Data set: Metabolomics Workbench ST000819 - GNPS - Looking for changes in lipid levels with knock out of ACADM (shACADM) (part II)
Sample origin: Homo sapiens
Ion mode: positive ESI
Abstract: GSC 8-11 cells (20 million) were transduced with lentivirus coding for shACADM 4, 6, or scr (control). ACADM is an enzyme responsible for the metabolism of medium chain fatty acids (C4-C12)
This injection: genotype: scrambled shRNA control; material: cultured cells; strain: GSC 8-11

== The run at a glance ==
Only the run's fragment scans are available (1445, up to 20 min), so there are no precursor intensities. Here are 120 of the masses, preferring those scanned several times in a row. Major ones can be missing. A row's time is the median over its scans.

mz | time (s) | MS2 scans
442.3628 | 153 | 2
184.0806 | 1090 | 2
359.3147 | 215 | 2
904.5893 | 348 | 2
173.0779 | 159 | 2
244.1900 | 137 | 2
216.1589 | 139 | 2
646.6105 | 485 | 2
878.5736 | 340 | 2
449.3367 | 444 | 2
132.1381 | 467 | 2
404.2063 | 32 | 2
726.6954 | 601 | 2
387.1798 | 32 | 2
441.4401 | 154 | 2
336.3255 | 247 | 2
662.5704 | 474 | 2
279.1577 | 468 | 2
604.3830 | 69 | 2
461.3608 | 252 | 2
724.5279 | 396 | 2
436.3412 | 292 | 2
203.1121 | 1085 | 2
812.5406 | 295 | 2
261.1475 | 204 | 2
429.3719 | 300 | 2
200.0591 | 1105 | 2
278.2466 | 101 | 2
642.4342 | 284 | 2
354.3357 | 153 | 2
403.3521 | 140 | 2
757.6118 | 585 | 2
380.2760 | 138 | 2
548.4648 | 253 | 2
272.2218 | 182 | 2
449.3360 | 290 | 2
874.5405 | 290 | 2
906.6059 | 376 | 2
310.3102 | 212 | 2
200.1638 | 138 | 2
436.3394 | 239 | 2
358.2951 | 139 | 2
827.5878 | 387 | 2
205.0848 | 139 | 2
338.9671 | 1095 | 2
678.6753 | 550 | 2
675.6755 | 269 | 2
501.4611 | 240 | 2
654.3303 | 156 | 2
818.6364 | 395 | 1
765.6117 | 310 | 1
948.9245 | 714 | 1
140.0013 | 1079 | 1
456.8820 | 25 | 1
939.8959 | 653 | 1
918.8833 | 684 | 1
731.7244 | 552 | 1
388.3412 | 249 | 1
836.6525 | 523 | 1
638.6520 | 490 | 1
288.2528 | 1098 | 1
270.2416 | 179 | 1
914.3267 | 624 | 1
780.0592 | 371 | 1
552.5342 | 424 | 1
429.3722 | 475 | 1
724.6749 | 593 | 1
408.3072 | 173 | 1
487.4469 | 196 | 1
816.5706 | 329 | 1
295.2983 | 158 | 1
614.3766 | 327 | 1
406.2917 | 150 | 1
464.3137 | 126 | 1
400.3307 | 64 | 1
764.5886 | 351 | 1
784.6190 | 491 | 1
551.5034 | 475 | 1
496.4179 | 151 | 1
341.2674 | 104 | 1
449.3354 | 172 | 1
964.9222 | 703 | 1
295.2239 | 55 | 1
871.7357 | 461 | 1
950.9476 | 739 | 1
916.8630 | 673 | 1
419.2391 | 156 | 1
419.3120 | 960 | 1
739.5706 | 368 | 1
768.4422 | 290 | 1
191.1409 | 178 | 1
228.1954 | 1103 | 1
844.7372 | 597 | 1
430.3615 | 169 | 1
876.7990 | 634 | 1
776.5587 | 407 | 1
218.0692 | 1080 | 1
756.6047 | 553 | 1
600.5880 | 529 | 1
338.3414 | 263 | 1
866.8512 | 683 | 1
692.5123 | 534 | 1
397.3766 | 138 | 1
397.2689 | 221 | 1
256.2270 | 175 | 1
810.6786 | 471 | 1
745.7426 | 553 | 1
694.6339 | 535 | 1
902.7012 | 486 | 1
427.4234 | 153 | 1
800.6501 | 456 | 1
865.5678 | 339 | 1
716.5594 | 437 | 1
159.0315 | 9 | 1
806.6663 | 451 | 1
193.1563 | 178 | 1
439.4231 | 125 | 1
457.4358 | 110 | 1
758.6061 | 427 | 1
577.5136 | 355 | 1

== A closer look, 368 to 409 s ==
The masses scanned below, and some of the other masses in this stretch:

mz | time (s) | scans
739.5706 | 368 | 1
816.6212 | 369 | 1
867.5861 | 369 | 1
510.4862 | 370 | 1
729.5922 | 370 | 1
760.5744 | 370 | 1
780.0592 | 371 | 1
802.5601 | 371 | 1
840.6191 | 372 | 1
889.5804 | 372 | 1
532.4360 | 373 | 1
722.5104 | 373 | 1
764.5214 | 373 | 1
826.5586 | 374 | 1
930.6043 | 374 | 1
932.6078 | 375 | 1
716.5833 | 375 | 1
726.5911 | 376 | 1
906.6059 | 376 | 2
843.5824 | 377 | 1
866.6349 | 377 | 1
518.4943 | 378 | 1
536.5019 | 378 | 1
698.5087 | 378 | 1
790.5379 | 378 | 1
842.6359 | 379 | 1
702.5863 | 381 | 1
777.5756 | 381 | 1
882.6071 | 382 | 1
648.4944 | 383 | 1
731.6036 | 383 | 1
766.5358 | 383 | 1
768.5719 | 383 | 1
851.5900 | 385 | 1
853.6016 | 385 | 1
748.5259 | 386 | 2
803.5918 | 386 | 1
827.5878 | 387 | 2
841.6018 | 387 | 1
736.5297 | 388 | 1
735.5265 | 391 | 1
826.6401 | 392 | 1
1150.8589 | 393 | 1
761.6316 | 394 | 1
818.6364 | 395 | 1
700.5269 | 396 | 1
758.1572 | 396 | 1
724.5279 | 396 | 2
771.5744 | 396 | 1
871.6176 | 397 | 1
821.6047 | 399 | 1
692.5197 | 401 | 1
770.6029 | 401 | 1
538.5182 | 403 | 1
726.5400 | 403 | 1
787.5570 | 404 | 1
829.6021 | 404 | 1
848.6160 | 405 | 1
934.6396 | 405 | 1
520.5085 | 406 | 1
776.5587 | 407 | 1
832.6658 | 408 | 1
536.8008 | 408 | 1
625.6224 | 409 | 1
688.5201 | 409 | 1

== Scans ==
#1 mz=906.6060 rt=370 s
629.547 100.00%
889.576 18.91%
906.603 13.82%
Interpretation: Tentatively the lipid PI 38:3 (C47H85O13P, [M+NH4]+).
Assigned peaks: m/z 906.603 precursor; m/z 889.576 C47H86O13P+; m/z 629.547 C41H73O4+

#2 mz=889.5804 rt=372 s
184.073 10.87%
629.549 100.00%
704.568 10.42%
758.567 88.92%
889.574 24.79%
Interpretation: Appears at about the same time as scan 1, and together they fit one molecule, C47H85O13P, as [M+NH4]+ there and [M+H]+ here. That would make the ion C47H86O13P+.
Assigned peaks: m/z 889.574 precursor; m/z 629.549 C41H73O4+

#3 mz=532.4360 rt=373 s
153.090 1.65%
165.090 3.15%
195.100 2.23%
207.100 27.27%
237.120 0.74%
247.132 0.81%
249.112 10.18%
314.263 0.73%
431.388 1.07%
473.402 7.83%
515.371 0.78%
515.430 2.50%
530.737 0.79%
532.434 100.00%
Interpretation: Likely formula C33H54O4 ([M+NH4]+, ion C33H58NO4+).
Assigned peaks: m/z 532.434 precursor; m/z 249.112 C14H17O4+; m/z 207.100 C12H15O3+; m/z 165.090 C10H13O2+
Candidates for C33H54O4 [M+NH4]+, with the chance of each: C=C(CCCC(C)CCCC(C)CCCC(C)C)CCc1c(C)c(OC(C)=O)c(C)c(C)c1OC(C)=O (in silico) (0.11); CCCCCCCCCCCCCCCCC(C)=CCc1c(C)c(OC(C)=O)c(C)c(C)c1OC(C)=O (0.06); something else (0.83)

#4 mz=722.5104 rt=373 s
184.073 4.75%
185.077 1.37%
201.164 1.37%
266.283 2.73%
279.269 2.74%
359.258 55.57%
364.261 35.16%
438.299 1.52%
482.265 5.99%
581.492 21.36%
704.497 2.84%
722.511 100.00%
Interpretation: The ion is C41H73NO7P+. Likely class: Glycerophospholipids.
Assigned peaks: m/z 722.511 precursor; m/z 704.497 C41H71NO6P+; m/z 581.492 C39H65O3+; m/z 482.265 C25H41NO6P+; m/z 359.258 C23H35O3+; m/z 279.269 C19H35O+; m/z 266.283 C18H36N+; m/z 184.073 C5H15NO4P+

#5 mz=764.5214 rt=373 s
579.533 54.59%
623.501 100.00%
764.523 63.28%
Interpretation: The ion is C43H75NO8P+. This scan alone may not settle the call.

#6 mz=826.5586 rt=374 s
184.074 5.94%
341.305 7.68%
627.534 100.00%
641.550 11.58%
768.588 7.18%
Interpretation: Tentative composition C45H81NO10P+.
Assigned peaks: m/z 641.550 C42H73O4+; m/z 627.534 C41H71O4+; m/z 341.305 C21H41O3+; m/z 184.074 C5H15NO4P+

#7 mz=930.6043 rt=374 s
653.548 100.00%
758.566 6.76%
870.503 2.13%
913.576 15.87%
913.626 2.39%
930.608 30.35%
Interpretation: phosphatidylinositol; PI 40:5; C49H85O13P; [M+NH4]+. Only the total of carbons and double bonds is known.
Assigned peaks: m/z 930.608 precursor; m/z 913.576 C49H86O13P+

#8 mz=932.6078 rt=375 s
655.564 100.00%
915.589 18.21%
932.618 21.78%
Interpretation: Tentative composition C49H89NO13P+. What was isolated is the M+2 isotope of that ion.

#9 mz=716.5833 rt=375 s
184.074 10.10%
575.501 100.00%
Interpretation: Tentative composition C41H80NO8+. What was isolated is the M+2 isotope of that ion.

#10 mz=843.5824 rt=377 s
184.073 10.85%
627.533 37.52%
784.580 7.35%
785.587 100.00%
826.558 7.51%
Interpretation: Tentative composition C45H84N2O10P+. Another ion of the same compound would help confirm this.

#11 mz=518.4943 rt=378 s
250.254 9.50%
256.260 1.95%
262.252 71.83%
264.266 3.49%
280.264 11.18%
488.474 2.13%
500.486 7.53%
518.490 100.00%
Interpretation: The ion is C34H64NO2+.
Assigned peaks: m/z 518.490 precursor; m/z 500.486 C34H62NO+; m/z 280.264 C18H34NO+; m/z 264.266 C18H34N+; m/z 262.252 C18H32N+; m/z 250.254 C17H32N+

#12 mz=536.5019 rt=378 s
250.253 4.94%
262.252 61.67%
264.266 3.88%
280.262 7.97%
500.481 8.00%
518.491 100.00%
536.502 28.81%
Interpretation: Likely formula C34H65NO3 ([M+H]+, ion C34H66NO3+). Likely class: Sphingolipids.
Assigned peaks: m/z 536.502 precursor; m/z 518.491 C34H64NO2+; m/z 500.481 C34H62NO+; m/z 280.262 C18H34NO+; m/z 262.252 C18H32N+; m/z 250.253 C17H32N+

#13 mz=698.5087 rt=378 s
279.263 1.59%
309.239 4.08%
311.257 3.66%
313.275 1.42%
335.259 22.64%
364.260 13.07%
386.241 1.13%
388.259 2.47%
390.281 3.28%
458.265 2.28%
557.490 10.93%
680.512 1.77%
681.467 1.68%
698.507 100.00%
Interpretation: Likely formula C39H72NO7P ([M+H]+, ion C39H73NO7P+). Likely class: Glycerophospholipids.
Assigned peaks: m/z 698.507 precursor; m/z 557.490 C37H65O3+; m/z 458.265 C23H41NO6P+; m/z 388.259 C20H39NO4P+; m/z 364.260 C18H39NO4P+; m/z 335.259 C21H35O3+; m/z 313.275 C19H37O3+; m/z 311.257 C19H35O3+

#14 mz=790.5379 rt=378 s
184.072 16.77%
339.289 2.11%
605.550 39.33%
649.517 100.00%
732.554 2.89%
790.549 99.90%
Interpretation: Tentative composition C45H77NO8P+.

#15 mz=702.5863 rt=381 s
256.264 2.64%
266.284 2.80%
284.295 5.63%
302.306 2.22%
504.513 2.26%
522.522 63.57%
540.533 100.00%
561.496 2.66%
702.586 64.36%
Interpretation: C40H79NO8, [M+H]+: HexCer 34:0;O2 or an isomer (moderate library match). Only the total of carbons and double bonds is known. (hexosylceramide).
Assigned peaks: m/z 702.586 precursor; m/z 540.533 C34H70NO3+; m/z 522.522 C34H68NO2+; m/z 504.513 C34H66NO+; m/z 284.295 C18H38NO+; m/z 266.284 C18H36N+; m/z 256.264 C16H34NO+

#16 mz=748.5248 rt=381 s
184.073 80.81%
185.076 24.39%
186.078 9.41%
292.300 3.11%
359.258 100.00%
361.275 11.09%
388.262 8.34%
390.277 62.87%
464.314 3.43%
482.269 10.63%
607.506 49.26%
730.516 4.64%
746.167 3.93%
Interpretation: The ion is C43H75NO7P+. Likely class: Glycerophospholipids.
Assigned peaks: m/z 730.516 C43H73NO6P+; m/z 482.269 C25H41NO6P+; m/z 361.275 C23H37O3+; m/z 359.258 C23H35O3+; m/z 184.073 C5H15NO4P+

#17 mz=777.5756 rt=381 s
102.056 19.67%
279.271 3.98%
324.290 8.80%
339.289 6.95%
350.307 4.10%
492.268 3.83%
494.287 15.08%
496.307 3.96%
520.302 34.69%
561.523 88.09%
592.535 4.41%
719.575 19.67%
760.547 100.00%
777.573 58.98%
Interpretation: Tentative composition C41H82N2O9P+.
Assigned peaks: m/z 777.573 precursor; m/z 760.547 C41H79NO9P+; m/z 520.302 C25H47NO8P+; m/z 494.287 C23H45NO8P+; m/z 350.307 C22H40NO2+; m/z 339.289 C21H39O3+; m/z 324.290 C20H38NO2+

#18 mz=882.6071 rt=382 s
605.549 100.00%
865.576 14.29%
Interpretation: Likely formula C45H85O13P ([M+NH4]+, ion C45H89NO13P+). Likely class: Glycerophospholipids. This scan alone may not settle the call.
Assigned peaks: m/z 865.576 C45H86O13P+; m/z 605.549 C39H73O4+

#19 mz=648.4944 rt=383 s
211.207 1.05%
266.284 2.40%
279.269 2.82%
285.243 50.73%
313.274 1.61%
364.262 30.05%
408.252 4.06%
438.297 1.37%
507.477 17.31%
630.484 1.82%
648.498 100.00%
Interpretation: Likely formula C35H70NO7P ([M+H]+, ion C35H71NO7P+). Likely class: Glycerophospholipids.
Assigned peaks: m/z 648.498 precursor; m/z 507.477 C33H63O3+; m/z 408.252 C19H39NO6P+; m/z 364.262 C18H39NO4P+; m/z 285.243 C17H33O3+; m/z 279.269 C19H35O+; m/z 266.284 C18H36N+

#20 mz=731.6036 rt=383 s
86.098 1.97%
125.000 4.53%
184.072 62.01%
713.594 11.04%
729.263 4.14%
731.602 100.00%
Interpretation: SM 36:1;O2, C41H83N2O6P, [M+H]+; sphingomyelin by its class-specific fragments. Only the total of carbons and double bonds is known.
Assigned peaks: m/z 731.602 precursor; m/z 713.594 C41H82N2O5P+; m/z 184.072 C5H15NO4P+; m/z 125.000 C2H6O4P+

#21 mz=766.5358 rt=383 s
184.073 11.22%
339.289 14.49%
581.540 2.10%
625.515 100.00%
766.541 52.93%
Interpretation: The ion is C43H77NO8P+.

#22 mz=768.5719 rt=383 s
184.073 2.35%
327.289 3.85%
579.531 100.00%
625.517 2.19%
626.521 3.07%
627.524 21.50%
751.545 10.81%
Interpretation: phosphatidylglycerol (or its isomer BMP); PG 34:0; C40H79O10P; [M+NH4]+. Sum composition; the individual chains are not resolved.
Assigned peaks: m/z 751.545 C40H80O10P+; m/z 579.531 C37H71O4+

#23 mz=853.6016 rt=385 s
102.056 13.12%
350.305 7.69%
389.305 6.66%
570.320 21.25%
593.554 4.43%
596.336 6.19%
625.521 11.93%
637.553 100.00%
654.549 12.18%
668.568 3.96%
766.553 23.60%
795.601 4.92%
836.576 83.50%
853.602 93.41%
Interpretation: Neutral losses: NH3 to 836.576. Low-mass fragments fit 102.056 C4H8NO2+.

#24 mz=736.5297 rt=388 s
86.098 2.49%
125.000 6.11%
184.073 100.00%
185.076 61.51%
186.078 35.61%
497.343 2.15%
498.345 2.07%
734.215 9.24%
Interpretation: Level 3: PC O-34:6 | C42H74NO7P | [M+H]+. Only the total of carbons and double bonds is known.
Assigned peaks: m/z 184.073 C5H15NO4P+; m/z 125.000 C2H6O4P+

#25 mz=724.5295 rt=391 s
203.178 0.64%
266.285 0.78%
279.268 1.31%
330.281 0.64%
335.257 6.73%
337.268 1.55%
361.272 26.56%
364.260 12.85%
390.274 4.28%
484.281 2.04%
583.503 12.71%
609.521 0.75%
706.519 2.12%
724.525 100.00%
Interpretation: The ion is C41H75NO7P+. Likely class: Glycerophospholipids.
Assigned peaks: m/z 724.525 precursor; m/z 706.519 C41H73NO6P+; m/z 484.281 C25H43NO6P+; m/z 390.274 C20H41NO4P+; m/z 364.260 C18H39NO4P+; m/z 361.272 C23H37O3+; m/z 335.257 C21H35O3+; m/z 279.268 C19H35O+

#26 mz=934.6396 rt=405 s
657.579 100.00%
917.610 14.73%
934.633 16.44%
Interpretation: Tentatively the lipid PI 40:3 (C49H89O13P, [M+NH4]+).
Assigned peaks: m/z 934.633 precursor; m/z 917.610 C49H90O13P+; m/z 657.579 C43H77O4+

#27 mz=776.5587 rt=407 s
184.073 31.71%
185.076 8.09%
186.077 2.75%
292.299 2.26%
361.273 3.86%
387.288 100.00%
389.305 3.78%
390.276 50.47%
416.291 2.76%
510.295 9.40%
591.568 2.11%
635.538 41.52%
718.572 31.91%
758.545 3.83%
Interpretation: The ion is C45H79NO7P+. Likely class: Glycerophospholipids.
Assigned peaks: m/z 635.538 C43H71O3+; m/z 510.295 C27H45NO6P+; m/z 390.276 C20H41NO4P+; m/z 387.288 C25H39O3+; m/z 184.073 C5H15NO4P+

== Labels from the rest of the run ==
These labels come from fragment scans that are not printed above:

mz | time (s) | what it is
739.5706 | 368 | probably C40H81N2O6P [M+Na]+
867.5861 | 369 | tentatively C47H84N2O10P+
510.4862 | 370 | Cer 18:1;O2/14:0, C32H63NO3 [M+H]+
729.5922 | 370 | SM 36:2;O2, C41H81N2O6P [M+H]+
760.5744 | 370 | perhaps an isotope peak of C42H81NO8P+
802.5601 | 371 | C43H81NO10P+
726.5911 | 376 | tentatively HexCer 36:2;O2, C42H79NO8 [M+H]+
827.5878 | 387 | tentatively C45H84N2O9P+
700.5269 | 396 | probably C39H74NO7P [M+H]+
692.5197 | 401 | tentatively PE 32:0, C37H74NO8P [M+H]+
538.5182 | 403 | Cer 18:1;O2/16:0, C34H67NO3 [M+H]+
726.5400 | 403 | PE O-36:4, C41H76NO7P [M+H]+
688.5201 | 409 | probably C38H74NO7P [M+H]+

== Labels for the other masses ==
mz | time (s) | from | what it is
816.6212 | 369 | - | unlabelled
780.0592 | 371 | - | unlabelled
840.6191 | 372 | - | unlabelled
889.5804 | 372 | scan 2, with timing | probably [M+H]+ of the molecule that gives 906.6059 (tentatively PI 38:3)
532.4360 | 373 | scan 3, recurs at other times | probably C33H54O4 [M+NH4]+ (perhaps background, or a peak's tail)
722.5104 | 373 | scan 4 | C41H73NO7P+
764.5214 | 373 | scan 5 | probably C43H75NO8P+
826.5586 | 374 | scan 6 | tentatively C45H81NO10P+
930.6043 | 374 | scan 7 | PI 40:5, C49H85O13P [M+NH4]+
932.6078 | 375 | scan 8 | perhaps an isotope peak of C49H89NO13P+
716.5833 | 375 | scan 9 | perhaps an isotope peak of C41H80NO8+
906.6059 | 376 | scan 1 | tentatively PI 38:3, C47H85O13P [M+NH4]+
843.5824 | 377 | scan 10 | tentatively C45H84N2O10P+
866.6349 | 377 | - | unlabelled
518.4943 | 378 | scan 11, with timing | probably [M+H-H2O]+ of the molecule that gives 536.5019 (C34H65NO3)
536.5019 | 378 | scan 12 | probably C34H65NO3 [M+H]+
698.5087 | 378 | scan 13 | probably C39H72NO7P [M+H]+
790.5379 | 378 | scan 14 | tentatively C45H77NO8P+
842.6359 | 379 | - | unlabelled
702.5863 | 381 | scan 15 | tentatively HexCer 34:0;O2 or an isomer, C40H79NO8 [M+H]+
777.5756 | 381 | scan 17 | tentatively C41H82N2O9P+
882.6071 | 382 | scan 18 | probably C45H85O13P [M+NH4]+
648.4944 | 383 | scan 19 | probably C35H70NO7P [M+H]+
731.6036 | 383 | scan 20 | SM 36:1;O2, C41H83N2O6P [M+H]+
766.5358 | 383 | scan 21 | probably C43H77NO8P+
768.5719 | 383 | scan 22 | PG 34:0 or its isomer BMP, C40H79O10P [M+NH4]+
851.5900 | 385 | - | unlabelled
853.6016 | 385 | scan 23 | unlabelled
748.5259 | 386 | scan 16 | C43H75NO7P+
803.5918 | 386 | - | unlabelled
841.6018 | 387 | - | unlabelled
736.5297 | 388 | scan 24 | PC O-34:6, C42H74NO7P [M+H]+
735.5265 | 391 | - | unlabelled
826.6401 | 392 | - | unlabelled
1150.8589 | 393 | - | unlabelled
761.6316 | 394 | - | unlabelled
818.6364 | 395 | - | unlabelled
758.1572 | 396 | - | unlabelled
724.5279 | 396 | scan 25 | C41H75NO7P+
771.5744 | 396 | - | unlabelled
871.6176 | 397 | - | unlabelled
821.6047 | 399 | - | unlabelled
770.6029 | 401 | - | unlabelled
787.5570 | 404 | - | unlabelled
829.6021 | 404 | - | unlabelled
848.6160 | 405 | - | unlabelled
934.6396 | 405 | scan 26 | tentatively PI 40:3, C49H89O13P [M+NH4]+
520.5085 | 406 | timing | probably [M+H-H2O]+ of the molecule that gives 538.5182 (Cer 18:1;O2/16:0)
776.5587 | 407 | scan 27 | C45H79NO7P+
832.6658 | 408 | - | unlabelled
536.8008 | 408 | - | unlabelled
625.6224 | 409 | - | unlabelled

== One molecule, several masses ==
- At 376 s, 2 masses probably come from one molecule, tentatively PI 38:3 (C47H85O13P): 906.6059 [M+NH4]+ and 889.5804 [M+H]+.
- At 378 s, 2 masses probably come from one molecule, C34H65NO3: 536.5019 [M+H]+ and 518.4943 [M+H-H2O]+.
- At 403 s, 2 masses probably come from one molecule, Cer 18:1;O2/16:0 (C34H67NO3): 538.5182 [M+H]+ and 520.5085 [M+H-H2O]+.